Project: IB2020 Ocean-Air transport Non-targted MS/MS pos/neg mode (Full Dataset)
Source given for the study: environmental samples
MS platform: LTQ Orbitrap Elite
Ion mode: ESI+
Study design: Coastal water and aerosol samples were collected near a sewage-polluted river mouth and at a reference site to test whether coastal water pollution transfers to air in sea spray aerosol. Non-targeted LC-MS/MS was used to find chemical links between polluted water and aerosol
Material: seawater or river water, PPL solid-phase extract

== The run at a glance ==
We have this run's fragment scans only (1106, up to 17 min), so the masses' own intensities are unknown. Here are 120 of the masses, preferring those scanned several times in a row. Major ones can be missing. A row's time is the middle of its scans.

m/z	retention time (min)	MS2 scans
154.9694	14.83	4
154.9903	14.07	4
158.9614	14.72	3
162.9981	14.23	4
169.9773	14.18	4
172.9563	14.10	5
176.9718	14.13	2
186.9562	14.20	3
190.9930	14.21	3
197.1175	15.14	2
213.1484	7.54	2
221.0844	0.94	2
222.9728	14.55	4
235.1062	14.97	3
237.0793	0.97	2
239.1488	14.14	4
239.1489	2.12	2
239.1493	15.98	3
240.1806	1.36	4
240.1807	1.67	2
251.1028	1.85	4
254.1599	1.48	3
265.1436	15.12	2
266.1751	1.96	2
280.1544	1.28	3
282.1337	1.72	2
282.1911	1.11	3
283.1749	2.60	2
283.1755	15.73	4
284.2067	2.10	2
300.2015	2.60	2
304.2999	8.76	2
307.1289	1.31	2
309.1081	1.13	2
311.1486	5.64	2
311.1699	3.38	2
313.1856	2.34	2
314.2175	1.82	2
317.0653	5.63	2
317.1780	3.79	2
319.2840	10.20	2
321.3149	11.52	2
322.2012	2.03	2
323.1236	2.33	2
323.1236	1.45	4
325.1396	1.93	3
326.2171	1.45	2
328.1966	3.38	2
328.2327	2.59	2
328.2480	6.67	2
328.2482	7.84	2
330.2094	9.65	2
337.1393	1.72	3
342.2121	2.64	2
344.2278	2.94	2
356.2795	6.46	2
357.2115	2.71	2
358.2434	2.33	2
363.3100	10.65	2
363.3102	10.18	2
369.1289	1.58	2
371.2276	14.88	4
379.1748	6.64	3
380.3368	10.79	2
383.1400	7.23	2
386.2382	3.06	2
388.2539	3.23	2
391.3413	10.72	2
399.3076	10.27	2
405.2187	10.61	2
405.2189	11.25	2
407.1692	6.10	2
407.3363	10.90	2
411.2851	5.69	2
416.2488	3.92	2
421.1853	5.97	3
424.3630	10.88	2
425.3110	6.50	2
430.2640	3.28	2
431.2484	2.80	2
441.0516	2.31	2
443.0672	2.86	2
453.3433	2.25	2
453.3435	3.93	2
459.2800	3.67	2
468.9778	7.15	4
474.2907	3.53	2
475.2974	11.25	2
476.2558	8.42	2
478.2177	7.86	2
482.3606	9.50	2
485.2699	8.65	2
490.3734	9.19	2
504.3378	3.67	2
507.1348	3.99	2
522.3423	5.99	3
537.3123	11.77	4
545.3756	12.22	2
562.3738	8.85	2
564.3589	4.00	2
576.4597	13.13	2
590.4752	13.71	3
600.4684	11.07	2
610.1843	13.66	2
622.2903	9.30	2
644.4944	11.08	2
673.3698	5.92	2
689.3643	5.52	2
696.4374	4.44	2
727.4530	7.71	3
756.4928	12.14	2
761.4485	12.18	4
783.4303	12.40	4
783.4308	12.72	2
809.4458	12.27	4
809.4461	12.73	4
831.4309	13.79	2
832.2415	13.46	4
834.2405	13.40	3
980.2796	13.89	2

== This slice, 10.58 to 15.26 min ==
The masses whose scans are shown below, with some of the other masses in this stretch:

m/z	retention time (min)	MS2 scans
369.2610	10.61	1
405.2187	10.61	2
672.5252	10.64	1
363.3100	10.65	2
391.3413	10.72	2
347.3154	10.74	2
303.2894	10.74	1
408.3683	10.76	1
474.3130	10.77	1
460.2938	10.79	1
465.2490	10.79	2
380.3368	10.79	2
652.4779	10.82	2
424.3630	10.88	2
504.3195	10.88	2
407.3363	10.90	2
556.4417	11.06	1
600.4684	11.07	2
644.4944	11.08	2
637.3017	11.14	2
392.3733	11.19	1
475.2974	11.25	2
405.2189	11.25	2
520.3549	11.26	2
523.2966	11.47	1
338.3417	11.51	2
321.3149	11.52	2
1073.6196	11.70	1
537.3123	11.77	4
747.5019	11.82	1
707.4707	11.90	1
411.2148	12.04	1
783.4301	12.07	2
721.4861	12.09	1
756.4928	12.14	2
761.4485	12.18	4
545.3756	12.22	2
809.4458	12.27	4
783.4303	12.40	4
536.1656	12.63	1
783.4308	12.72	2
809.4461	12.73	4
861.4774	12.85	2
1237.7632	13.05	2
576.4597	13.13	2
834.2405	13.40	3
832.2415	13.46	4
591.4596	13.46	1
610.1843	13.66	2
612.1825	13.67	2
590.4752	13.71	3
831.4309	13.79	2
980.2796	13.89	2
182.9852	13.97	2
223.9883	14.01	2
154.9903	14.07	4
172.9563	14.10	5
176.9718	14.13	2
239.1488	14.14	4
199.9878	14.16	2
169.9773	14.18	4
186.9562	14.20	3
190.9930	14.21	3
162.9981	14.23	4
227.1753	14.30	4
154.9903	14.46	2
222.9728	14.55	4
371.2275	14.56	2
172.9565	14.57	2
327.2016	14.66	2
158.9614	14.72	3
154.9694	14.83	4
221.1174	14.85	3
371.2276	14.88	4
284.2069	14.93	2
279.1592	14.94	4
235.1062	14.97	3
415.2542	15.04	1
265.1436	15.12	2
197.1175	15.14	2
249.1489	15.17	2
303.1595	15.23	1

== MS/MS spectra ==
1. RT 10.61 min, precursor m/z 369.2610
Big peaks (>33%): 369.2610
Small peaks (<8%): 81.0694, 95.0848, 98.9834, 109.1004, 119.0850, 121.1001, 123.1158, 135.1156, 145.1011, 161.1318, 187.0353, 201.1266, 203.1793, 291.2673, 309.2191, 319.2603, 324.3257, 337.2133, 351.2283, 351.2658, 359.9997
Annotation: Composition C19H38NaO5+; not identified further. This ion alone may not settle the call.

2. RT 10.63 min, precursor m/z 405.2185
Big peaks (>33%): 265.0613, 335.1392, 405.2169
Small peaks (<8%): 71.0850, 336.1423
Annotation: C23H34O4P+; most likely C23H33O4P as [M+H]+. No structure assigned. Confidence 0.87. Class: Organic phosphoric acids and derivatives.
Peak assignments: 405.2169 C23H34O4P+ (precursor); 335.1392 C18H24O4P+ (C5H10 lost); 265.0613 C13H14O4P+ (C10H20 lost); 71.0850 C5H11+
Ranked candidates for C23H33O4P [M+H]+: CCC(C)(C)c1ccc(OP(=O)(OC)Oc2ccc(C(C)(C)CC)cc2)cc1 (in silico), p=0.17; other, p=0.83

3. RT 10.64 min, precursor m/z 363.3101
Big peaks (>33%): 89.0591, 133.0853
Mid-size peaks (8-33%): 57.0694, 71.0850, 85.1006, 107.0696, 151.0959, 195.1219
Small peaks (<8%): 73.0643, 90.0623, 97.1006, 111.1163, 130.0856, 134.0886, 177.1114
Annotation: [M+H]+ of C20H42O5. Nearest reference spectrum 3,6,9,12-Tetraoxatetracosan-1-ol, CCCCCCCCCCCCOCCOCCOCCOCCO; the fit is partial, so an isomer is as likely. Branching and double-bond position are not determined by this spectrum.
Peak assignments: 195.1219 C8H19O5+ (C12H24 lost); 151.0959 C6H15O4+; 111.1163 C8H15+; 107.0696 C4H11O3+; 97.1006 C7H13+; 85.1006 C6H13+; 73.0643 C4H9O+; 71.0850 C5H11+; 57.0694 C4H9+

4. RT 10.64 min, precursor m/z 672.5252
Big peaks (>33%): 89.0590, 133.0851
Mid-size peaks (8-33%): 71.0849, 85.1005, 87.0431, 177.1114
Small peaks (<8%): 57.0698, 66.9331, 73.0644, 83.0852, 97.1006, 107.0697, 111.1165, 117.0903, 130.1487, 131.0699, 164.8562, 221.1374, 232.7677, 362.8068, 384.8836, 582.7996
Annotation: Tentatively CCCCCCCCCCCCCCOCCOCCOCCOCCOCCOCCOCCOCCOCCOCCO or a related isomer (C34H70O11, [M+NH4]+). Confidence 0.53. Class: Organooxygen compounds.
Peak assignments: 177.1114 C8H17O4+; 133.0851 C6H13O3+; 117.0903 C6H13O2+; 107.0697 C4H11O3+; 97.1006 C7H13+; 89.0590 C4H9O2+; 87.0431 C4H7O2+; 85.1005 C6H13+; 83.0852 C6H11+; 73.0644 C4H9O+; 71.0849 C5H11+; 57.0698 C4H9+
Ranked candidates for C34H70O11 [M+NH4]+: CCCCCCCCCCCCCCOCCOCCOCCOCCOCCOCCOCCOCCOCCOCCO, p=0.44; other, p=0.56

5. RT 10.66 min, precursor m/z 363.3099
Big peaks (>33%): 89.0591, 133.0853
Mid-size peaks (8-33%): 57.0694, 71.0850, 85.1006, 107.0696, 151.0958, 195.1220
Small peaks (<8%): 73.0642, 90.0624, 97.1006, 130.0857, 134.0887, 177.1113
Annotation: Tentatively 3,6,9,12-Tetraoxatetracosan-1-ol, CCCCCCCCCCCCOCCOCCOCCOCCO or a related isomer (C20H42O5, [M+H]+). Confidence 0.66. Class: Organooxygen compounds.
Peak assignments: 195.1220 C8H19O5+ (C12H24 lost); 151.0958 C6H15O4+; 107.0696 C4H11O3+; 85.1006 C6H13+; 71.0850 C5H11+; 57.0694 C4H9+

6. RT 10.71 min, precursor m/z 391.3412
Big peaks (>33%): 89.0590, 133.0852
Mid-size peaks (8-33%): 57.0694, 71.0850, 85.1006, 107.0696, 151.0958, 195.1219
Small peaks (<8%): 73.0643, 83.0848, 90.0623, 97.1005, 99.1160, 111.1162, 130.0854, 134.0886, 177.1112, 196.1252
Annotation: Tentatively 2-[2-[2-(2-tetradecoxyethoxy)ethoxy]ethoxy]ethanol, CCCCCCCCCCCCCCOCCOCCOCCOCCO or a related isomer (C22H46O5, [M+H]+). Confidence 0.64. Class: Organooxygen compounds.
Peak assignments: 195.1219 C8H19O5+ (C14H28 lost); 151.0958 C6H15O4+; 107.0696 C4H11O3+; 85.1006 C6H13+; 71.0850 C5H11+; 57.0694 C4H9+

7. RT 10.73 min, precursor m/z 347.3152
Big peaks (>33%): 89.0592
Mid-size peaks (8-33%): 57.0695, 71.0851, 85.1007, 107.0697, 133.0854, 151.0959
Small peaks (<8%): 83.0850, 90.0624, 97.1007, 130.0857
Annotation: Likely 2-[2-(2-tetradecoxyethoxy)ethoxy]ethanol, CCCCCCCCCCCCCCOCCOCCOCCO or a close isomer (C20H42O4, [M+H]+). Confidence 0.71. Class: Organooxygen compounds.
Peak assignments: 151.0959 C6H15O4+ (C14H28 lost); 107.0697 C4H11O3+; 85.1007 C6H13+; 71.0851 C5H11+; 57.0695 C4H9+

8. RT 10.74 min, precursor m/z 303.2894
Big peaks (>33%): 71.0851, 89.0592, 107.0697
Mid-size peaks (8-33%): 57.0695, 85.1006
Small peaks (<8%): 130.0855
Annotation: Tentatively 2-(2-tetradecoxyethoxy)ethanol, CCCCCCCCCCCCCCOCCOCCO or a related isomer (C18H38O3, [M+H]+). Confidence 0.57. Class: Organooxygen compounds.
Peak assignments: 107.0697 C4H11O3+ (C14H28 lost); 85.1006 C6H13+; 71.0851 C5H11+; 57.0695 C4H9+

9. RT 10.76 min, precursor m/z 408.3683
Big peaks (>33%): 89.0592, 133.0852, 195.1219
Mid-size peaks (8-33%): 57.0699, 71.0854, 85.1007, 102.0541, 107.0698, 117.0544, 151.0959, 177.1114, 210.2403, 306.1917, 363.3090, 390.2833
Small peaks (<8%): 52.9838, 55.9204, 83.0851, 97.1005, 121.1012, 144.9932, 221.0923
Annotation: Comes out with scan 6, and together they fit one molecule, C22H46O5, as [M+H]+ there and [M+NH4]+ here. Tentatively 2-[2-[2-(2-tetradecoxyethoxy)ethoxy]ethoxy]ethanol, CCCCCCCCCCCCCCOCCOCCOCCOCCO or a related isomer (C22H46O5, [M+NH4]+). Confidence 0.67. Class: Organooxygen compounds.
Peak assignments: 363.3090 C20H43O5+ (C2H7N lost); 195.1219 C8H19O5+; 151.0959 C6H15O4+; 121.1012 C9H13+; 117.0544 C5H9O3+; 107.0698 C4H11O3+; 97.1005 C7H13+; 85.1007 C6H13+; 83.0851 C6H11+; 71.0854 C5H11+; 57.0699 C4H9+

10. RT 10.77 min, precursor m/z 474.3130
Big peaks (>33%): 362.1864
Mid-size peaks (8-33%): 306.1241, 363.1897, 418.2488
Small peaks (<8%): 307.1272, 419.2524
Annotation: Best ion formula, uncertain: C28H45NO3P+. Confidence 0.53.
Peak assignments: 418.2488 C24H37NO3P+ (C4H8 lost); 362.1864 C20H29NO3P+ (C8H16 lost); 306.1241 C16H21NO3P+ (C12H24 lost)
Ranked candidates for C28H44NO3P [M+H]+: CC(C)(C)c1ccc(OP(N)(=O)Oc2ccc(C(C)(C)C)cc2C(C)(C)C)c(C(C)(C)C)c1 (in silico), p=0.13; other, p=0.87

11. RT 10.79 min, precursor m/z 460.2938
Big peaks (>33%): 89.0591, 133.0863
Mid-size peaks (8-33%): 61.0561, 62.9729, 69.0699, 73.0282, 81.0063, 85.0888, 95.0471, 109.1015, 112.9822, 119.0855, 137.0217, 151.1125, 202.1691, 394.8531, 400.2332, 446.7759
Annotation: Best ion formula, uncertain: C20H46NO8S+. This ion alone may not settle the call.

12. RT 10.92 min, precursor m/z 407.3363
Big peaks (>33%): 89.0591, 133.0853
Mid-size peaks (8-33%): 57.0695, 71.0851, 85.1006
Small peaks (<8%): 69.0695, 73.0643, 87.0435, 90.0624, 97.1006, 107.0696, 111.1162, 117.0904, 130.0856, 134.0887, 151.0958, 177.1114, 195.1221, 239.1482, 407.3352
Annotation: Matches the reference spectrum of Laureth-5. Formula C22H46O6, ion [M+H]+, structure CCCCCCCCCCCCOCCOCCOCCOCCOCCO. Chain, branch and double-bond positions are not determined. Belongs to Organooxygen compounds.
Peak assignments: 407.3352 C22H47O6+ (precursor); 239.1482 C10H23O6+ (C12H24 lost); 195.1221 C8H19O5+; 151.0958 C6H15O4+; 117.0904 C6H13O2+; 111.1162 C8H15+; 97.1006 C7H13+; 87.0435 C4H7O2+; 85.1006 C6H13+; 73.0643 C4H9O+; 71.0851 C5H11+; 69.0695 C5H9+; 57.0695 C4H9+

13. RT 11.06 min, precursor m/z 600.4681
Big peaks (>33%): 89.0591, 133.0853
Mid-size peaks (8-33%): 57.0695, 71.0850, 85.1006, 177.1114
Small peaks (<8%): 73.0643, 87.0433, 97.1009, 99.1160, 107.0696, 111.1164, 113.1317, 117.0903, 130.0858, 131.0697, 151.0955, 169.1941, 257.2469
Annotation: Composition C30H66NO10+; not identified further. Confidence 1.00. Class: Organooxygen compounds.
Peak assignments: 257.2469 C16H33O2+; 177.1114 C8H17O4+; 133.0853 C6H13O3+; 117.0903 C6H13O2+; 107.0696 C4H11O3+; 89.0591 C4H9O2+; 87.0433 C4H7O2+; 85.1006 C6H13+; 73.0643 C4H9O+; 71.0850 C5H11+; 57.0695 C4H9+

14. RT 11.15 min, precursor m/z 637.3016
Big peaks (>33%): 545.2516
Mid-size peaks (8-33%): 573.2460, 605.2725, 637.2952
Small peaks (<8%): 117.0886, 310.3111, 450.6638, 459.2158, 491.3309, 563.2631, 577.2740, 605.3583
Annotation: C37H41N4O6+; most likely C37H40N4O6 as [M+H]+. No structure assigned. Confidence 0.95. Class: Tetrapyrroles and derivatives.
Peak assignments: 637.2952 C37H41N4O6+ (precursor); 605.2725 C36H37N4O5+ (CH4O lost); 573.2460 C35H33N4O4+; 563.2631 C34H35N4O4+ (C3H6O2 lost); 545.2516 C34H33N4O3+ (C3H8O3 lost); 459.2158 C30H27N4O+ (C7H14O5 lost)
Ranked candidates for C37H40N4O6 [M+H]+: C=Cc1c(C)c2cc3nc(c(CC(=O)OC)c4nc(cc5[nH]c(cc1[nH]2)c(C)c5CC)C(C)=C4C(=O)OC)C(=CCC(=O)OC)C3C, p=0.26; C=Cc1c(C)c2cc3nc(c(CCC(=O)OC)c4nc(cc5[nH]c(cc1[nH]2)c(C)c5CC)C(C)=C4C(=O)OC)C(CCC(=O)O)=C3C, p=0.03; other, p=0.71

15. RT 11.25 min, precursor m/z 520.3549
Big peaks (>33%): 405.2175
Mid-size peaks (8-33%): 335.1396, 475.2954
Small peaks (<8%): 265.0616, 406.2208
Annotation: Precursor loses C2H7N to 475.2954. Formula candidates: C30H51NO4P+ 0.74. If right, neutral C30H50NO4P, [M+H]+. Assuming C30H51NO4P+: assigned product ions: 475.2954 C28H44O4P+, 405.2175 C23H34O4P+, 335.1396 C18H24O4P+. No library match.

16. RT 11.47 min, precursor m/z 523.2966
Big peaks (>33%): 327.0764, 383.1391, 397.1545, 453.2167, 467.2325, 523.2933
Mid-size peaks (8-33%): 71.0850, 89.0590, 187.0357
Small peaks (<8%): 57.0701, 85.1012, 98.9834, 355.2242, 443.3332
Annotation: Best ion formula, uncertain: C32H44O4P+. Confidence 0.65.
Peak assignments: 523.2933 C32H44O4P+ (precursor); 467.2325 C28H36O4P+ (C4H8 lost); 453.2167 C27H34O4P+ (C5H10 lost); 397.1545 C23H26O4P+ (C9H18 lost); 383.1391 C22H24O4P+ (C10H20 lost); 327.0764 C18H16O4P+ (C14H28 lost); 98.9834 H4O4P+; 71.0850 C5H11+
Ranked candidates for C32H43O4P [M+H]+: CCC(C)(C)c1ccc(OP(=O)(Oc2ccc(C(C)(C)C)cc2)Oc2ccc(C(C)(C)CC)cc2)cc1 (in silico), p=0.12; other, p=0.88

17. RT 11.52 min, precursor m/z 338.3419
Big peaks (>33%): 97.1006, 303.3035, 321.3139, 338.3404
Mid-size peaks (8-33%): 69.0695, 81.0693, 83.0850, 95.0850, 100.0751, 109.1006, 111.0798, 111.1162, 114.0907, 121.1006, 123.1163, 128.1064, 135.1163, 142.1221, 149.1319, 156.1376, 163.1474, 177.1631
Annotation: Lipid FA 22:1 amide (C22H43NO, [M+H]+), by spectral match. Compound class: fatty acid amide.
Peak assignments: 338.3404 C22H44NO+ (precursor); 321.3139 C22H41O+ (NH3 lost); 303.3035 C22H39+ (H2O + NH3 lost); 177.1631 C13H21+; 163.1474 C12H19+; 156.1376 C9H18NO+ (C13H26 lost); 149.1319 C11H17+; 142.1221 C8H16NO+ (C14H28 lost); 135.1163 C10H15+; 128.1064 C7H14NO+; 123.1163 C9H15+; 121.1006 C9H13+; 114.0907 C6H12NO+; 111.1162 C8H15+; 111.0798 C7H11O+; 109.1006 C8H13+; 100.0751 C5H10NO+; 97.1006 C7H13+; 95.0850 C7H11+; 83.0850 C6H11+; 81.0693 C6H9+

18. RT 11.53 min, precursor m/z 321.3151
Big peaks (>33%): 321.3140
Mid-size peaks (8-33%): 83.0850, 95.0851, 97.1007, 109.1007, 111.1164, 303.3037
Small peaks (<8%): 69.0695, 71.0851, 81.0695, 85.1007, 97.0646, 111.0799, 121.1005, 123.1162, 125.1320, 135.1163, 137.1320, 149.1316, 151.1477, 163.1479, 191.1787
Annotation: Appears at about the same time as scan 17, and the two masses fit one molecule, C22H43NO, as [M+H]+ there and [M+H-NH3]+ here. That would make the ion C22H41O+.
Peak assignments: 321.3140 C22H41O+ (precursor); 303.3037 C22H39+ (H2O lost); 191.1787 C14H23+ (C8H18O lost); 163.1479 C12H19+ (C10H22O lost); 151.1477 C11H19+ (C11H22O lost); 149.1316 C11H17+ (C11H24O lost); 137.1320 C10H17+ (C12H24O lost); 135.1163 C10H15+ (C12H26O lost); 125.1320 C9H17+ (C13H24O lost); 123.1162 C9H15+ (C13H26O lost); 121.1005 C9H13+; 111.1164 C8H15+; 111.0799 C7H11O+; 109.1007 C8H13+; 97.1007 C7H13+; 97.0646 C6H9O+; 95.0851 C7H11+; 85.1007 C6H13+; 83.0850 C6H11+; 81.0695 C6H9+; 71.0851 C5H11+; 69.0695 C5H9+

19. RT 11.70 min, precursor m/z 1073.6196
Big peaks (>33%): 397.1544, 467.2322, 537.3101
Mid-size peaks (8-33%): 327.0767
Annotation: Best ion formula, uncertain: C66H91O8P2+. This ion alone may not settle the call. Confidence 0.68.
Peak assignments: 467.2322 C28H36O4P+; 397.1544 C23H26O4P+; 327.0767 C18H16O4P+

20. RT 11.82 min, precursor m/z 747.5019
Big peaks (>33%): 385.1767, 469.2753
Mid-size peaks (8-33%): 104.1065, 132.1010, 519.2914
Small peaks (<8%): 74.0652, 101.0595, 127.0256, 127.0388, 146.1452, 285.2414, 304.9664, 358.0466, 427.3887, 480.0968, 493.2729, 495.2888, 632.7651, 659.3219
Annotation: Low-mass fragments fit 132.1010 C6H14NO2+, 104.1065 C5H14NO+. No formula scored well. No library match.

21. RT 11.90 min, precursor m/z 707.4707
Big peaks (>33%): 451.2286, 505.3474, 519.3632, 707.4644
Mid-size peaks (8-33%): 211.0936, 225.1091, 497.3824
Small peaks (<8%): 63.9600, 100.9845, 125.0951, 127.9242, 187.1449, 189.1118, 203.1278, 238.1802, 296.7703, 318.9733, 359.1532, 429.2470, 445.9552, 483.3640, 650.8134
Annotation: Best ion formula, uncertain: C38H68NaO10+.
Peak assignments: 707.4644 C38H68NaO10+ (precursor); 519.3632 C29H52NaO6+ (C9H16O4 lost); 505.3474 C28H50NaO6+; 497.3824 C29H53O6+; 483.3640 C26H52NaO6+; 451.2286 C22H36NaO8+; 429.2470 C22H37O8+; 225.1091 C10H18NaO4+; 211.0936 C9H16NaO4+; 203.1278 C10H19O4+; 189.1118 C9H17O4+

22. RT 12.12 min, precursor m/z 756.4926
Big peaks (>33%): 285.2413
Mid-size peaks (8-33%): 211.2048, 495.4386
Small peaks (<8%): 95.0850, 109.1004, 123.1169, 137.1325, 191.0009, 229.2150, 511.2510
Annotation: sulfoquinovosyldiacylglycerol; SQDG 14:0_14:0; C37H70O12S; [M+NH4]+.
Peak assignments: 495.4386 C31H59O4+; 285.2413 C17H33O3+; 211.2048 C14H27O+

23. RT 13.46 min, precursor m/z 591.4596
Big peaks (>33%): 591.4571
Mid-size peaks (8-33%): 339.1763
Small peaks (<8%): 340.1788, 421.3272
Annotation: Best ion formula, uncertain: C34H64NaO6+. Confidence 0.83. Class: Fatty Acyls.
Peak assignments: 591.4571 C34H64NaO6+ (precursor); 421.3272 C24H46NaO4+ (C10H18O2 lost); 339.1763 C16H28NaO6+

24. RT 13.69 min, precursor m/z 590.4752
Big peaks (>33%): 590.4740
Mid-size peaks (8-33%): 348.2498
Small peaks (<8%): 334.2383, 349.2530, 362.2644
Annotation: C34H65NNaO5+; most likely C34H65NO5 as [M+Na]+. No structure assigned. Confidence 0.99. Class: Carboxylic acids and derivatives.
Peak assignments: 590.4740 C34H65NNaO5+ (precursor); 362.2644 C20H37NNaO3+; 348.2498 C19H35NNaO3+

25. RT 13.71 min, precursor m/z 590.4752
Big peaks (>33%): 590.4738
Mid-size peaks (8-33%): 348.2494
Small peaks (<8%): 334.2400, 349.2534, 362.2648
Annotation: C34H65NNaO5+; most likely C34H65NO5 as [M+Na]+. No structure assigned. Confidence 0.99. Class: Carboxylic acids and derivatives.
Peak assignments: 590.4738 C34H65NNaO5+ (precursor); 362.2648 C20H37NNaO3+; 348.2494 C19H35NNaO3+

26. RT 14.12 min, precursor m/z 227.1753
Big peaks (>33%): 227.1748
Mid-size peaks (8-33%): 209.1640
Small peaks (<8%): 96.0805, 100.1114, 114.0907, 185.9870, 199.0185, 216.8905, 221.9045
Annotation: Composition C12H23N2O2+; not identified further. Confidence 0.99.
Peak assignments: 227.1748 C12H23N2O2+ (precursor); 209.1640 C12H21N2O+ (H2O lost); 114.0907 C6H12NO+ (C6H11NO lost); 100.1114 C6H14N+ (C6H9NO2 lost); 96.0805 C6H10N+ (C6H13NO2 lost)

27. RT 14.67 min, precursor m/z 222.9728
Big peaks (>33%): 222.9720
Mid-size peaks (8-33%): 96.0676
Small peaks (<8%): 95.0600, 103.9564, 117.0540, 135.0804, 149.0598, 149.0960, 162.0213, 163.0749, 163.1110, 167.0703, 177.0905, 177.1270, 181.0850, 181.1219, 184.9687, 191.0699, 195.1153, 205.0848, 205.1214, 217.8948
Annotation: No formula scored well. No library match.

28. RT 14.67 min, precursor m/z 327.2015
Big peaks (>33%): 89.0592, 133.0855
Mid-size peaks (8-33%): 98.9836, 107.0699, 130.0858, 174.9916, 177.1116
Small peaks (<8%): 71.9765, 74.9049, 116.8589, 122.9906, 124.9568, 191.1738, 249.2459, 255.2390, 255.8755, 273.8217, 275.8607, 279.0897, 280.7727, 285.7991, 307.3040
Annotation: heptaethylene glycol, OCCOCCOCCOCCOCCOCCOCCO; C14H30O8, [M+H]+. No standard was run. Confidence 0.91. Class: Organooxygen compounds.
Peak assignments: 177.1116 C8H17O4+ (C6H14O4 lost); 133.0855 C6H13O3+ (C8H18O5 lost); 107.0699 C4H11O3+; 89.0592 C4H9O2+
Ranked candidates for C14H30O8 [M+H]+: heptaethylene glycol, OCCOCCOCCOCCOCCOCCOCCO, p=0.91; other, p=0.09

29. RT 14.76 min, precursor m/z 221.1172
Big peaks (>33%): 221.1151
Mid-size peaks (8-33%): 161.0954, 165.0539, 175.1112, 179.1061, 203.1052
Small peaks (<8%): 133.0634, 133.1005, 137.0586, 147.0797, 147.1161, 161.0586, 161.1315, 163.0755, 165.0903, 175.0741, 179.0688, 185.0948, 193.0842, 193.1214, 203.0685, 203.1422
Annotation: Composition C13H17O3+; not identified further. Confidence 1.00.
Peak assignments: 221.1151 C13H17O3+ (precursor); 203.1052 C13H15O2+ (H2O lost); 193.1214 C12H17O2+ (CO lost); 193.0842 C11H13O3+ (C2H4 lost); 185.0948 C13H13O+ (2 H2O lost); 179.1061 C11H15O2+ (C2H2O lost); 179.0688 C10H11O3+ (C3H6 lost); 175.1112 C12H15O+ (CH2O2 lost); 175.0741 C11H11O2+ (C2H6O lost); 165.0903 C10H13O2+ (C3H4O lost); 165.0539 C9H9O3+ (C4H8 lost); 163.0755 C10H11O2+ (C3H6O lost); 161.0954 C11H13O+ (C2H4O2 lost); 161.0586 C10H9O2+ (C3H8O lost); 147.1161 C11H15+ (C2H2O3 lost); 147.0797 C10H11O+ (C3H6O2 lost); 137.0586 C8H9O2+ (C5H8O lost); 133.1005 C10H13+ (C3H4O3 lost); 133.0634 C9H9O+ (C4H8O2 lost)

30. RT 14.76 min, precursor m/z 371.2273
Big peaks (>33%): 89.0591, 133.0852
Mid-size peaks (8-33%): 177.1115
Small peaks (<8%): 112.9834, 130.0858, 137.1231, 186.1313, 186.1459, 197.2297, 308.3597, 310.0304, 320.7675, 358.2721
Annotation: Octaethylene glycol, OCCOCCOCCOCCOCCOCCOCCOCCO or a close isomer (C16H34O9, [M+H]+). Confidence 0.91. Class: Organooxygen compounds.
Peak assignments: 177.1115 C8H17O4+ (C8H18O5 lost); 133.0852 C6H13O3+; 89.0591 C4H9O2+
Ranked candidates for C16H34O9 [M+H]+: Octaethylene glycol, OCCOCCOCCOCCOCCOCCOCCOCCO, p=0.45; other, p=0.55

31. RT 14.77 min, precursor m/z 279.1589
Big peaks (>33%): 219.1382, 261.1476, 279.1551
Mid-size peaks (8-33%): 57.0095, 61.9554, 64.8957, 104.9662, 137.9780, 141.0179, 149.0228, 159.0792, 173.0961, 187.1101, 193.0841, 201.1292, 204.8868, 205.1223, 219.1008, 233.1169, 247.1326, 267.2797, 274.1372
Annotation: Composition C16H23O4+; not identified further. Confidence 0.99.
Peak assignments: 279.1551 C16H23O4+ (precursor); 261.1476 C16H21O3+ (H2O lost); 247.1326 C15H19O3+ (CH4O lost); 233.1169 C14H17O3+ (C2H6O lost); 219.1008 C13H15O3+ (C3H8O lost); 205.1223 C13H17O2+ (C3H6O2 lost); 193.0841 C11H13O3+ (C5H10O lost); 187.1101 C13H15O+ (C3H8O3 lost); 173.0961 C12H13O+ (C4H10O3 lost); 159.0792 C11H11O+ (C5H12O3 lost); 149.0228 C8H5O3+ (C8H18O lost); 141.0179 C6H5O4+ (C10H18 lost)

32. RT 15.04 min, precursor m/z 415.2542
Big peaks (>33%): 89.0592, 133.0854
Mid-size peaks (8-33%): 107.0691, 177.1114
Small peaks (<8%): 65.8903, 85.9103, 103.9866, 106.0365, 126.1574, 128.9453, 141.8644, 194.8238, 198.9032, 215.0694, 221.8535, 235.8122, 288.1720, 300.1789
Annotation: Low-mass fragments fit 133.0854 C6H13O3+, 89.0592 C4H9O2+. Formula candidates: C18H39O10+ 0.22. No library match.

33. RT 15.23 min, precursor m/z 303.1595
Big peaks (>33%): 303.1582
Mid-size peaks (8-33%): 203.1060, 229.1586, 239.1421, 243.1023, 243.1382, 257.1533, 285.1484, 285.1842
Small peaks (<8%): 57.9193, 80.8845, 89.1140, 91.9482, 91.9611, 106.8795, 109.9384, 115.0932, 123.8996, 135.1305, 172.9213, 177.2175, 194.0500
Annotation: Best ion formula, uncertain: C18H23O4+. A better scan would help confirm this.

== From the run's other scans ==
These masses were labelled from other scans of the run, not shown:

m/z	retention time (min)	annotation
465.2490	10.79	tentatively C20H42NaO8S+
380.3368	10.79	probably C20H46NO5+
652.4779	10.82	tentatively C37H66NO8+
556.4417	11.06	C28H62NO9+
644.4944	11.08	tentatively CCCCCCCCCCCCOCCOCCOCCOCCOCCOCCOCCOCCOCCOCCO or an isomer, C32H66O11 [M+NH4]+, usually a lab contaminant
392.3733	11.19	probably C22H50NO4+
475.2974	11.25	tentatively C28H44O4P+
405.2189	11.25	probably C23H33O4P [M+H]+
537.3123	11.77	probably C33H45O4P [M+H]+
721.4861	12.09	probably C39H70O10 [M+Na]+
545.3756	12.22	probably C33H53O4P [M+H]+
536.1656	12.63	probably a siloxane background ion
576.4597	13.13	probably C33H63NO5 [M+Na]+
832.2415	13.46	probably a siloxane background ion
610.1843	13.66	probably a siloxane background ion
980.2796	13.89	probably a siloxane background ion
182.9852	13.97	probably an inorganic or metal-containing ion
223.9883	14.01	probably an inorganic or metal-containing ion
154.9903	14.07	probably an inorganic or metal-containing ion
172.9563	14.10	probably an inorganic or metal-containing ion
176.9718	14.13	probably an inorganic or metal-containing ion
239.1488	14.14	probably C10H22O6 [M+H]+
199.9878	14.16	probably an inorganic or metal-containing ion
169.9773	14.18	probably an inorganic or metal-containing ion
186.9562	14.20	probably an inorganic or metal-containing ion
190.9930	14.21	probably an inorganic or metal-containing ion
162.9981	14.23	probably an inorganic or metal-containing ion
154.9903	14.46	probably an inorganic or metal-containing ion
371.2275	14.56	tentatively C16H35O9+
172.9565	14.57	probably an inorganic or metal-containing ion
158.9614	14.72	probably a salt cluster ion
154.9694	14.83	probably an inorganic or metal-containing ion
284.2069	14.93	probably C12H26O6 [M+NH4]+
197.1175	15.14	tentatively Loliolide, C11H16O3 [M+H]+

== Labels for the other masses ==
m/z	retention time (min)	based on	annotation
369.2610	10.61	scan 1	probably C19H38NaO5+
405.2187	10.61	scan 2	probably C23H33O4P [M+H]+
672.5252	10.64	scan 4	tentatively CCCCCCCCCCCCCCOCCOCCOCCOCCOCCOCCOCCOCCOCCOCCO or an isomer, C34H70O11 [M+NH4]+, usually a lab contaminant
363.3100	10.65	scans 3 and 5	tentatively 3,6,9,12-Tetraoxatetracosan-1-ol or an isomer, C20H42O5 [M+H]+, usually a lab contaminant
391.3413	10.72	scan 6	tentatively 2-[2-[2-(2-tetradecoxyethoxy)ethoxy]ethoxy]ethanol or an isomer, C22H46O5 [M+H]+, usually a lab contaminant
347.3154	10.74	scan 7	likely 2-[2-(2-tetradecoxyethoxy)ethoxy]ethanol or an isomer, C20H42O4 [M+H]+, usually a lab contaminant
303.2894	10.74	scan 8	tentatively 2-(2-tetradecoxyethoxy)ethanol or an isomer, C18H38O3 [M+H]+, usually a lab contaminant
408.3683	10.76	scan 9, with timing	probably [M+NH4]+ of the molecule that gives 391.3413 (C22H46O5), usually a lab contaminant
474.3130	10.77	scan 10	tentatively C28H45NO3P+
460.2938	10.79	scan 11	tentatively C20H46NO8S+
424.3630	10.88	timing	probably [M+NH4]+ of the molecule that gives 407.3363 (putatively Laureth-5 or an isomer), usually a lab contaminant
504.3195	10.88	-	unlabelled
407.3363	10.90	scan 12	putatively Laureth-5 or an isomer, C22H46O6 [M+H]+, usually a lab contaminant
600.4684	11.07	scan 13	C30H66NO10+
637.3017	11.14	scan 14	probably C37H40N4O6 [M+H]+
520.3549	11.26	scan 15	unlabelled
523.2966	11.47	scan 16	tentatively C32H44O4P+
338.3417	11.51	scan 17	putatively FA 22:1 amide, C22H43NO [M+H]+, usually a lab contaminant
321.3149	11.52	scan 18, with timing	probably [M+H-NH3]+ of the molecule that gives 338.3417 (putatively FA 22:1 amide), usually a lab contaminant
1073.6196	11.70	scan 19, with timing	probably [2M+H]+ of the molecule that gives 537.3123 (C33H45O4P)
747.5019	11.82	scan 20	unlabelled
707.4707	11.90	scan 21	tentatively C38H68NaO10+
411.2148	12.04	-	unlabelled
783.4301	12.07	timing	probably [M+2Na-H]+ of the molecule that gives 756.4928 (SQDG 14:0_14:0)
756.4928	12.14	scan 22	SQDG 14:0_14:0, C37H70O12S [M+NH4]+
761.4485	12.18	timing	probably [M+Na]+ of the molecule that gives 756.4928 (SQDG 14:0_14:0)
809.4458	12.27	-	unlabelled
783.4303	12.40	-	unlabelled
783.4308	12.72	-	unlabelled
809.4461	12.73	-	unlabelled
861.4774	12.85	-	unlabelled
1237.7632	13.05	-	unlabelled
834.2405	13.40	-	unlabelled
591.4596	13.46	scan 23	tentatively C34H64NaO6+
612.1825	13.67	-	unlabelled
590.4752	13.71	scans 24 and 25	probably C34H65NO5 [M+Na]+
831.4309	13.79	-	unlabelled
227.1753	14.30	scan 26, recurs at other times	C12H23N2O2+ (perhaps background, or a peak's tail)
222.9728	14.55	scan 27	unlabelled
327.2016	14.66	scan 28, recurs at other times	heptaethylene glycol, C14H30O8 [M+H]+, usually a lab contaminant (perhaps background, or a peak's tail)
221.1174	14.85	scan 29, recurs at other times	C13H17O3+ (perhaps background, or a peak's tail)
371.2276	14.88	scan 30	Octaethylene glycol or an isomer, C16H34O9 [M+H]+, usually a lab contaminant
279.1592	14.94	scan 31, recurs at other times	C16H23O4+ (perhaps background, or a peak's tail)
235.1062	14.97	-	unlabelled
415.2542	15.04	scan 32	unlabelled
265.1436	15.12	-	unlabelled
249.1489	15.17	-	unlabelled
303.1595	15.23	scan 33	tentatively C18H23O4+

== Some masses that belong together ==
- At 10.72 min, 2 masses probably come from one molecule, tentatively 2-[2-[2-(2-tetradecoxyethoxy)ethoxy]ethoxy]ethanol or an isomer (C22H46O5), usually a lab contaminant: 391.3413 [M+H]+ and 408.3683 [M+NH4]+.
- At 10.90 min, 2 masses probably come from one molecule, putatively Laureth-5 or an isomer (C22H46O6), usually a lab contaminant: 407.3363 [M+H]+ and 424.3630 [M+NH4]+.
- At 11.51 min, 2 masses probably come from one molecule, putatively FA 22:1 amide (C22H43NO), usually a lab contaminant: 338.3417 [M+H]+ and 321.3149 [M+H-NH3]+.
- At 11.77 min, 2 masses probably come from one molecule, C33H45O4P: 537.3123 [M+H]+ and 1073.6196 [2M+H]+.
- At 12.14 min, 3 masses probably come from one molecule, SQDG 14:0_14:0 (C37H70O12S): 756.4928 [M+NH4]+, 761.4485 [M+Na]+ and 783.4301 [M+2Na-H]+.